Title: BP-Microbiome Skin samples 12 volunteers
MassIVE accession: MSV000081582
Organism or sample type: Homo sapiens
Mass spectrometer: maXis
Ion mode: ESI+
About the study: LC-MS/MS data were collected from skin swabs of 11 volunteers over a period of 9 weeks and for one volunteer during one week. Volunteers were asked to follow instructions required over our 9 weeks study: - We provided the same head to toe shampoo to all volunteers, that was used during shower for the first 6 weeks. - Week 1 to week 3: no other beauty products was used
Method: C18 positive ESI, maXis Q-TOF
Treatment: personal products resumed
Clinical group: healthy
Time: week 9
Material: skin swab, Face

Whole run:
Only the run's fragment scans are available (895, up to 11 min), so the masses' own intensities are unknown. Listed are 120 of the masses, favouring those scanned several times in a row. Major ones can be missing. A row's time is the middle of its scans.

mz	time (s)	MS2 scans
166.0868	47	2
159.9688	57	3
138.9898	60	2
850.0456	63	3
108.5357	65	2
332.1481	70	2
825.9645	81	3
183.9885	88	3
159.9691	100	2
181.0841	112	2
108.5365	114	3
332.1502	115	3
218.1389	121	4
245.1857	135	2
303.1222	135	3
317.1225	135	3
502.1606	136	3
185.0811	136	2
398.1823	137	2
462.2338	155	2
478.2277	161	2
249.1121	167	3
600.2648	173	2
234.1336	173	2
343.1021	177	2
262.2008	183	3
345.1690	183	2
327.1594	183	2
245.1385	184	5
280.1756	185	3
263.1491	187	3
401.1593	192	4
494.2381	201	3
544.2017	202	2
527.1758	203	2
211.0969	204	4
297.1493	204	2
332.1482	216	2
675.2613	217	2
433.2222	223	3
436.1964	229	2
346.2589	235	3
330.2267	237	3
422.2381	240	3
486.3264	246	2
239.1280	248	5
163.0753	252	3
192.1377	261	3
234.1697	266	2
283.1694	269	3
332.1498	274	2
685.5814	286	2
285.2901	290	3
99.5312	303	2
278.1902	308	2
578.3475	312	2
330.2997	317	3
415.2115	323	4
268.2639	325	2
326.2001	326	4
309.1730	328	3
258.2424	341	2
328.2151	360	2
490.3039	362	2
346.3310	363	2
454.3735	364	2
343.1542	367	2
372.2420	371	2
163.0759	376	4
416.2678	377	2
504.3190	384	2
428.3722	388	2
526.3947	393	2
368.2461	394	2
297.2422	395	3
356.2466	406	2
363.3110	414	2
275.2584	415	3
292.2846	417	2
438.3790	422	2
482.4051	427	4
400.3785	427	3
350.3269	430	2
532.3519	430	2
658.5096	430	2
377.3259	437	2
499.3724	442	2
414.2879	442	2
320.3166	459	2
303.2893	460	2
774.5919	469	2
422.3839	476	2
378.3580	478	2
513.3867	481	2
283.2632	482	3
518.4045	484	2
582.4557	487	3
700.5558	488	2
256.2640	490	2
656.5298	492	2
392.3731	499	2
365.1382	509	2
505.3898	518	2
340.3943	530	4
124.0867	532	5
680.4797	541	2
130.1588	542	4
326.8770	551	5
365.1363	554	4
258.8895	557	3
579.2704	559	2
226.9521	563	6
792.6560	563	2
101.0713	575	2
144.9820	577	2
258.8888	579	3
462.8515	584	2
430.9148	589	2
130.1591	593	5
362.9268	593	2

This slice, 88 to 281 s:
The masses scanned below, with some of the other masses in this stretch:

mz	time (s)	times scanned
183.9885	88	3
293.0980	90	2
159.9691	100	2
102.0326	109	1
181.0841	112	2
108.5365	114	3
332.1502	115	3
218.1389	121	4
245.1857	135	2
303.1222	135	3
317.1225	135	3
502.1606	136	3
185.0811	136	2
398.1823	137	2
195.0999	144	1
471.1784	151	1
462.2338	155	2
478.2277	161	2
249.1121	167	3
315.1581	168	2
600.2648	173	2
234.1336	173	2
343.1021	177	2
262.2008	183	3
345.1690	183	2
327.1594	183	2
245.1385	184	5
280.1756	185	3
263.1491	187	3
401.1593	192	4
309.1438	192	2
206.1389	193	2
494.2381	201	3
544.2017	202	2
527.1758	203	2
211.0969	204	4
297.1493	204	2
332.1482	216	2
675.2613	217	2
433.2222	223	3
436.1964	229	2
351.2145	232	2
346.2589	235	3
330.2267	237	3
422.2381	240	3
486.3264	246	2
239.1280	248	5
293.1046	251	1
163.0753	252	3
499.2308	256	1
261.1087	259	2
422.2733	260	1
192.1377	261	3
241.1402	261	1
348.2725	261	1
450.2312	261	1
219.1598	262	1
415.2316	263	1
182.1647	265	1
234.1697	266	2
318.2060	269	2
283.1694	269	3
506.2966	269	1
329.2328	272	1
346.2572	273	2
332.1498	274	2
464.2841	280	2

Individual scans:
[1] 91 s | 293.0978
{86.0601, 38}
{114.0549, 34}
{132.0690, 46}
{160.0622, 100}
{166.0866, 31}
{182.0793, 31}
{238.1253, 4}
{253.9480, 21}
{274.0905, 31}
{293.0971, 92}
C10H16N2O8, seen as [M+H]+; assigned to EDTA, O=C(O)CN(CCN(CC(=O)O)CC(=O)O)CC(=O)O. Confidence 0.96.
Structure candidates for C10H16N2O8 [M+H]+, most likely first:
- EDTA, O=C(O)CN(CCN(CC(=O)O)CC(=O)O)CC(=O)O: 0.96
- none of these: 0.04

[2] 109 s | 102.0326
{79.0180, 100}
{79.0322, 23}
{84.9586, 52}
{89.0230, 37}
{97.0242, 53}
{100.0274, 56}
Low-mass fragments fit 89.0230 C3H5O3+.

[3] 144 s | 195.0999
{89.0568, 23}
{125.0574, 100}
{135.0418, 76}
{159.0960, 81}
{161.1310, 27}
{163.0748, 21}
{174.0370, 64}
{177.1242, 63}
Best ion formula, uncertain: C11H15O3+. Possibly formed in the source. Much of the strong signal is not assigned to this ion.

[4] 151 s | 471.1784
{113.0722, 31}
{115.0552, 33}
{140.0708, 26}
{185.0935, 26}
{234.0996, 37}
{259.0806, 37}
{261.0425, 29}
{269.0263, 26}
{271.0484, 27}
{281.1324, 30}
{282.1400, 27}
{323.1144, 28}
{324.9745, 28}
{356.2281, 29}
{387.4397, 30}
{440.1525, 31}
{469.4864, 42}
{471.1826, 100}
Low-mass fragments fit 115.0552 C9H7+, 113.0722 C5H9N2O+.

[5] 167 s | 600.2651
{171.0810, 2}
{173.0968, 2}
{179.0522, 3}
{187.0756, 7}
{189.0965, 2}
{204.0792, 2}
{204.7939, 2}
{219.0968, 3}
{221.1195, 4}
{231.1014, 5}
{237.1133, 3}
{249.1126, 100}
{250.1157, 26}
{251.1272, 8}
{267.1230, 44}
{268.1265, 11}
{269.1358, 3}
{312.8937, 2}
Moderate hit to Lyoniresinol 9'-glucoside, COc1cc(C2c3c(cc(OC)c(O)c3OC)CC(CO)C2COC2OC(CO)C(O)C(O)C2O)cc(OC)c1O; C28H38O13 as [M+NH4]+. The formula is firmer than the structure. The isomer COc1cc(C2c3cc(OC)c(OC4OC(CO)C(O)C(O)C4O)c(OC)c3CC(CO)C2CO)cc(OC)c1O fits about as well.

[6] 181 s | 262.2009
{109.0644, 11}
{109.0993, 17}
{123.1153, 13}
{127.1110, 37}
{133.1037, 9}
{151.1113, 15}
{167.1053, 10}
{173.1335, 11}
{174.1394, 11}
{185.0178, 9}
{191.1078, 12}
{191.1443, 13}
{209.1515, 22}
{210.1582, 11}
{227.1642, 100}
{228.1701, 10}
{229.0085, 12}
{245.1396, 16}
Likely formula C13H24O4 ([M+NH4]+, ion C13H28NO4+). Confidence 0.91.

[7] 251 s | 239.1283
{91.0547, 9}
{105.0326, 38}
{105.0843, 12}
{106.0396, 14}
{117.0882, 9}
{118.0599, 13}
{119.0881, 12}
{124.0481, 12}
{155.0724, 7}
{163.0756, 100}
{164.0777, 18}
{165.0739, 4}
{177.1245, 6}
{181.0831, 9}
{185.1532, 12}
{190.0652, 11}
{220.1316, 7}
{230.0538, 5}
Likely formula C13H18O4 ([M+H]+, ion C13H19O4+). A better scan would help confirm this. Confidence 0.93.
Structure candidates for C13H18O4 [M+H]+, most likely first:
- 1-(2-hydroxypropoxy)propan-2-yl benzoate, CC(O)COCC(C)OC(=O)c1ccccc1: 0.17
- 1-(1-hydroxypropan-2-yloxy)propan-2-yl benzoate, CC(CO)OCC(C)OC(=O)c1ccccc1: 0.08
- 2-(2-hydroxypropoxy)propyl benzoate, CC(O)COC(C)COC(=O)c1ccccc1: 0.08
- 3-(3-hydroxypropoxy)propyl benzoate, O=C(OCCCOCCCO)c1ccccc1: 0.05
- 2-(1-hydroxypropan-2-yloxy)propyl benzoate, CC(CO)OC(C)COC(=O)c1ccccc1: 0.04
- none of these: 0.58

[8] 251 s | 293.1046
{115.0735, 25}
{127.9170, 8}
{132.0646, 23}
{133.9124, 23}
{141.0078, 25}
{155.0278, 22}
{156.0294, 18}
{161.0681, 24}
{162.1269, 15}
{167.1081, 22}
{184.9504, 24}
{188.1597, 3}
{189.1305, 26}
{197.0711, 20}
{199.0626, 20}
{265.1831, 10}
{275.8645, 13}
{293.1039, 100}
The ion is C15H18ClN2O2+. Much of the strong signal is not assigned to this ion.

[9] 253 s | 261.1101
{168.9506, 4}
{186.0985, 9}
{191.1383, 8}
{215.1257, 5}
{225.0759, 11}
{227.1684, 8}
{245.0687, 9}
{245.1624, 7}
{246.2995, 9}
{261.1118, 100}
Best ion formula, uncertain: C13H18NaO4+. A better scan would help confirm this.

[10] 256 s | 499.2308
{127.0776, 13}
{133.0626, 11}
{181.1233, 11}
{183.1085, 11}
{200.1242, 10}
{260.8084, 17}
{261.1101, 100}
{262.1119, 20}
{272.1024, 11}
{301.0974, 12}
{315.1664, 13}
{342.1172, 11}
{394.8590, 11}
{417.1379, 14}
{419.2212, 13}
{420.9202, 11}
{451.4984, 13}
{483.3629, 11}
The ion is C26H36NaO8+. Another ion of the same compound would help confirm this.

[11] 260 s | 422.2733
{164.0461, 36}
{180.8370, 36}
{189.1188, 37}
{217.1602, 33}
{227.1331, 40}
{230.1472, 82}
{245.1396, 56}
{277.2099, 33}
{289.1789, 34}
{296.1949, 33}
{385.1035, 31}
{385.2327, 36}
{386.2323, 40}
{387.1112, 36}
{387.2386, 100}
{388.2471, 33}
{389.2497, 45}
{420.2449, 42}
The ion is C20H40NO8+. A better scan would help confirm this. Much of the strong signal is not assigned to this ion.

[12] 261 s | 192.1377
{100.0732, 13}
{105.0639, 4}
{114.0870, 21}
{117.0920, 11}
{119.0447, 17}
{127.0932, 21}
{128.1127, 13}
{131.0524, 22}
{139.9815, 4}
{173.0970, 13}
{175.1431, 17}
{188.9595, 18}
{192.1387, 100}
The ion is C12H18NO+. A better scan would help confirm this. Much of the strong signal is not assigned to this ion.

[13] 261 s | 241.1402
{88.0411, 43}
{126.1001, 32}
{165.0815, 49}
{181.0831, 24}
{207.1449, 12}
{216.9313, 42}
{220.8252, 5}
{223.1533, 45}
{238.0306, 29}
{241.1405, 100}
The ion is C11H22NaO4+. Another ion of the same compound would help confirm this. Much of the strong signal is not assigned to this ion.

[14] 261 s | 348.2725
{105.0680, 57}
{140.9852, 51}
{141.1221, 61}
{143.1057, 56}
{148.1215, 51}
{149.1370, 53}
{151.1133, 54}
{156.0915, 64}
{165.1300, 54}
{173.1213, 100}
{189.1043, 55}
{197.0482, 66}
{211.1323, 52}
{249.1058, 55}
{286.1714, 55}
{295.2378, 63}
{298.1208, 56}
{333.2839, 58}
Best ion formula, uncertain: C18H38NO5+. A better scan would help confirm this. Much of the strong signal is not assigned to this ion.

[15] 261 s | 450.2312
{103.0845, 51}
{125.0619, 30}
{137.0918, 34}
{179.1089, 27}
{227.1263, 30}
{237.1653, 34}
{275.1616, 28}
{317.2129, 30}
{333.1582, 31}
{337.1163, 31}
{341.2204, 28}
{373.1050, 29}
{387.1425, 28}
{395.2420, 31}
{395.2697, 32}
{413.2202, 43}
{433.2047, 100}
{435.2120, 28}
Losses from the precursor: NH3 to 433.2047. Best ion formula, uncertain: C20H36NO10+. A better scan would help confirm this.

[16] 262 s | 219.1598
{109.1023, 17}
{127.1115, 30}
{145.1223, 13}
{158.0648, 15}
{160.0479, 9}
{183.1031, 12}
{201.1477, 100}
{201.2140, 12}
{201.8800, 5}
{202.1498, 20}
Losses from the precursor: H2O to 201.1477. A weak lead: MG 8:0, C11H22O4, [M+H]+. Confidence 0.57.

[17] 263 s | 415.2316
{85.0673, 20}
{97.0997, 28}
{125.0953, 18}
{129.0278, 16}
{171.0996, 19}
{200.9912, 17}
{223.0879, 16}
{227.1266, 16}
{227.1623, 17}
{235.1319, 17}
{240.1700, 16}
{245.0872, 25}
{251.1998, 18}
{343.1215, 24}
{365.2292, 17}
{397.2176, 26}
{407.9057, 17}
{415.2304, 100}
Best ion formula, uncertain: C21H35O8+. Possibly formed in the source.

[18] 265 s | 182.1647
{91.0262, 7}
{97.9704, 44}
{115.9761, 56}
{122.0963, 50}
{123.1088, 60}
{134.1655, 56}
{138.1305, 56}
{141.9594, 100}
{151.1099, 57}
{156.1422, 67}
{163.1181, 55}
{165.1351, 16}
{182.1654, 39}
Best ion formula, uncertain: C10H20N3+. A better scan would help confirm this. Much of the strong signal is not assigned to this ion.

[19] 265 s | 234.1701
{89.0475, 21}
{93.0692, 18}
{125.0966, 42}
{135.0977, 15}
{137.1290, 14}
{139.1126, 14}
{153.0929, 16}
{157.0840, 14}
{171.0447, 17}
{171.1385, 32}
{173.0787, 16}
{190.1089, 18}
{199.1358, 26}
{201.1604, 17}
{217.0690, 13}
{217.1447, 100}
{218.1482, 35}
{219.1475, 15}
Losses from the precursor: NH3 to 217.1447. Best ion formula, uncertain: C11H24NO4+.

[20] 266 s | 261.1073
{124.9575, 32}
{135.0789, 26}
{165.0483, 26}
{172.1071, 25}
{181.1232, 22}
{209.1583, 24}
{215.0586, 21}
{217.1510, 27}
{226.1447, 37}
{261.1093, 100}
Best ion formula, uncertain: C13H18NaO4+. A better scan would help confirm this.

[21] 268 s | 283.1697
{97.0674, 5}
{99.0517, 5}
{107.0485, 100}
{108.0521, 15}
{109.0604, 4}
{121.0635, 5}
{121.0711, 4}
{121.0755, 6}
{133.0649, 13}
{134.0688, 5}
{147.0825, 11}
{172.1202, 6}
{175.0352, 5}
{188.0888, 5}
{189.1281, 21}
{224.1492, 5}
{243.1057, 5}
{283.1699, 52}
Best ion formula, uncertain: C19H23O2+. A better scan would help confirm this. Confidence 0.88.

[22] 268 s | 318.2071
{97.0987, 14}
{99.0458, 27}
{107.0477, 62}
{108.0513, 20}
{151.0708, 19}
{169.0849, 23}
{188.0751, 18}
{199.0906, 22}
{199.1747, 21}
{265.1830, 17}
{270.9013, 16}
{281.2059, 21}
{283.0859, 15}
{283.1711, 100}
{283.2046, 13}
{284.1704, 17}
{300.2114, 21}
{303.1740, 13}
Losses from the precursor: H2O + NH3 to 283.1711. Best ion formula, uncertain: C19H28NO3+. Much of the strong signal is not assigned to this ion.

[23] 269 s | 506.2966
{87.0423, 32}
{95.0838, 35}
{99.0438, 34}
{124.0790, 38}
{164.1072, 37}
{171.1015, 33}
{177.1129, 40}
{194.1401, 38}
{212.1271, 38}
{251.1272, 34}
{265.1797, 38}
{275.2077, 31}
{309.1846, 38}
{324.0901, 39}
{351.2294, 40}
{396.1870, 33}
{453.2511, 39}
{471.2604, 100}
Losses from the precursor: H2O + NH3 to 471.2604.

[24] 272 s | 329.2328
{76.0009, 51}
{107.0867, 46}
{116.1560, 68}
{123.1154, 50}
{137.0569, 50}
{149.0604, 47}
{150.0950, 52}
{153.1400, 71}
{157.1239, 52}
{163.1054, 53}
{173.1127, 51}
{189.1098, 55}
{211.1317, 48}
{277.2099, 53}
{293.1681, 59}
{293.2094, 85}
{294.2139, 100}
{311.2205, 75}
Losses from the precursor: H2O to 311.2205, 2 H2O to 293.2094. Best ion formula, uncertain: C18H33O5+. A better scan would help confirm this. Much of the strong signal is not assigned to this ion.

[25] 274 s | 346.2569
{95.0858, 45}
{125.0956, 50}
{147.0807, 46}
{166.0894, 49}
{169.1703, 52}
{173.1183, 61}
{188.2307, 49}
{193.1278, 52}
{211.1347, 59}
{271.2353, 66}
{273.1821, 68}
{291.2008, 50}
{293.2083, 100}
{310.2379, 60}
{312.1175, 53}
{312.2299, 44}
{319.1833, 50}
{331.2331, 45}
Best ion formula, uncertain: C18H36NO5+. A better scan would help confirm this. Much of the strong signal is not assigned to this ion.

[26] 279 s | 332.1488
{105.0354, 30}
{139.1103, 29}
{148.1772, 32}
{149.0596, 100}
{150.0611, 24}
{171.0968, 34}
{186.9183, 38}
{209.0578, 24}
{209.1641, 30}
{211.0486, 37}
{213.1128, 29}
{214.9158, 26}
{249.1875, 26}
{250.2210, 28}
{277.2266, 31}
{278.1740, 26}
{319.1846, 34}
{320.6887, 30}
Best ion formula, uncertain: C18H22NO5+. Much of the strong signal is not assigned to this ion.

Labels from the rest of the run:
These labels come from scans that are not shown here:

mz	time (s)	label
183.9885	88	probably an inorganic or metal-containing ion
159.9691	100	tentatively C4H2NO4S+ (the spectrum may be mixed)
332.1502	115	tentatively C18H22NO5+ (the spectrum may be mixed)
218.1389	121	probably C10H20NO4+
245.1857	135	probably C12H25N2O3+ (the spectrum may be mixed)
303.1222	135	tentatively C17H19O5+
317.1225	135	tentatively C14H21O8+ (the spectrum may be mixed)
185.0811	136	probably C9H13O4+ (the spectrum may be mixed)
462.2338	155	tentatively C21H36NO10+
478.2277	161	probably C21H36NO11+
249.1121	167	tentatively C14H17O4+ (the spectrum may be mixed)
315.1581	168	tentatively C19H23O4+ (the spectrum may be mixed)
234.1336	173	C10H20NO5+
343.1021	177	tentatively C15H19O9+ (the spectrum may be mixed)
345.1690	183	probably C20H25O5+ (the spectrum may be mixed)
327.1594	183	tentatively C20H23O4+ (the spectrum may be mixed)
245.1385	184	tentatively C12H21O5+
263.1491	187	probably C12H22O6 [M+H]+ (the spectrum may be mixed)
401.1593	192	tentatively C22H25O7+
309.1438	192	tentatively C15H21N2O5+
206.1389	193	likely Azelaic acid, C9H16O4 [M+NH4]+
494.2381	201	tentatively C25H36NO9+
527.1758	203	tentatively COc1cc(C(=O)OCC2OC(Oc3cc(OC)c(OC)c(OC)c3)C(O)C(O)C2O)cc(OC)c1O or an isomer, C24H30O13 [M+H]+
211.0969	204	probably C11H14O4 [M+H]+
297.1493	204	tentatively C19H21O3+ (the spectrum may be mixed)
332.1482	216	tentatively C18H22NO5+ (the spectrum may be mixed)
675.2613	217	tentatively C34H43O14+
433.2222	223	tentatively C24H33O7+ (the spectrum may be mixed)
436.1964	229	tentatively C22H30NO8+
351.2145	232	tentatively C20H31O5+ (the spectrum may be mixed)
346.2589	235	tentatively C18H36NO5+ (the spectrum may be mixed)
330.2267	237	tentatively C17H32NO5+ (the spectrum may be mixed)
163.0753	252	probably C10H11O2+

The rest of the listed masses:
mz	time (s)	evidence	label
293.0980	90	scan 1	EDTA, C10H16N2O8 [M+H]+, usually a lab contaminant
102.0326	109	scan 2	unknown
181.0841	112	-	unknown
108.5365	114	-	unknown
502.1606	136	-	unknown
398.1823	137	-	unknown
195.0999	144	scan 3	tentatively C11H15O3+ (the spectrum may be mixed)
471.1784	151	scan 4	unknown
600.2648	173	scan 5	tentatively Lyoniresinol 9'-glucoside or an isomer, C28H38O13 [M+NH4]+
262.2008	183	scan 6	probably C13H24O4 [M+NH4]+
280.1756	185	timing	probably [M+NH4]+ of the molecule that gives 263.1491 (C12H22O6)
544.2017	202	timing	probably [M+NH4]+ of the molecule that gives 527.1758 (C24H30O13)
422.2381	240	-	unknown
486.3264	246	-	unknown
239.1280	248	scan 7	probably C13H18O4 [M+H]+
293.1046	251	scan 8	probably C15H18ClN2O2+ (the spectrum may be mixed)
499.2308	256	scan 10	probably C26H36NaO8+
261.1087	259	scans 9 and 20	tentatively C13H18NaO4+
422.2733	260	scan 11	probably C20H40NO8+ (the spectrum may be mixed)
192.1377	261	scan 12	probably C12H18NO+ (the spectrum may be mixed)
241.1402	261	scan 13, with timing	probably [M+Na]+ of the molecule that gives 219.1598 (tentatively MG 8:0)
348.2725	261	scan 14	tentatively C18H38NO5+ (the spectrum may be mixed)
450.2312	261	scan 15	tentatively C20H36NO10+
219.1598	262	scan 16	tentatively MG 8:0, C11H22O4 [M+H]+
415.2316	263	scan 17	tentatively C21H35O8+
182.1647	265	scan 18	tentatively C10H20N3+ (the spectrum may be mixed)
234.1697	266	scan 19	tentatively C11H24NO4+
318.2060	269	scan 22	tentatively C19H28NO3+ (the spectrum may be mixed)
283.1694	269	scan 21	tentatively C19H23O2+
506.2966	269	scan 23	unknown
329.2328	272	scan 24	tentatively C18H33O5+ (the spectrum may be mixed)
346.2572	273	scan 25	tentatively C18H36NO5+ (the spectrum may be mixed)
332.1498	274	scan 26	tentatively C18H22NO5+ (the spectrum may be mixed)
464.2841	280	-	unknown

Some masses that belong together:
- At 187 s, 2 masses probably come from one molecule, C12H22O6: 263.1491 [M+H]+ and 280.1756 [M+NH4]+.
- At 203 s, 2 masses probably come from one molecule, tentatively COc1cc(C(=O)OCC2OC(Oc3cc(OC)c(OC)c(OC)c3)C(O)C(O)C2O)cc(OC)c1O or an isomer (C24H30O13): 527.1758 [M+H]+ and 544.2017 [M+NH4]+.
- At 262 s, 2 masses probably come from one molecule, tentatively MG 8:0 (C11H22O4): 219.1598 [M+H]+ and 241.1402 [M+Na]+.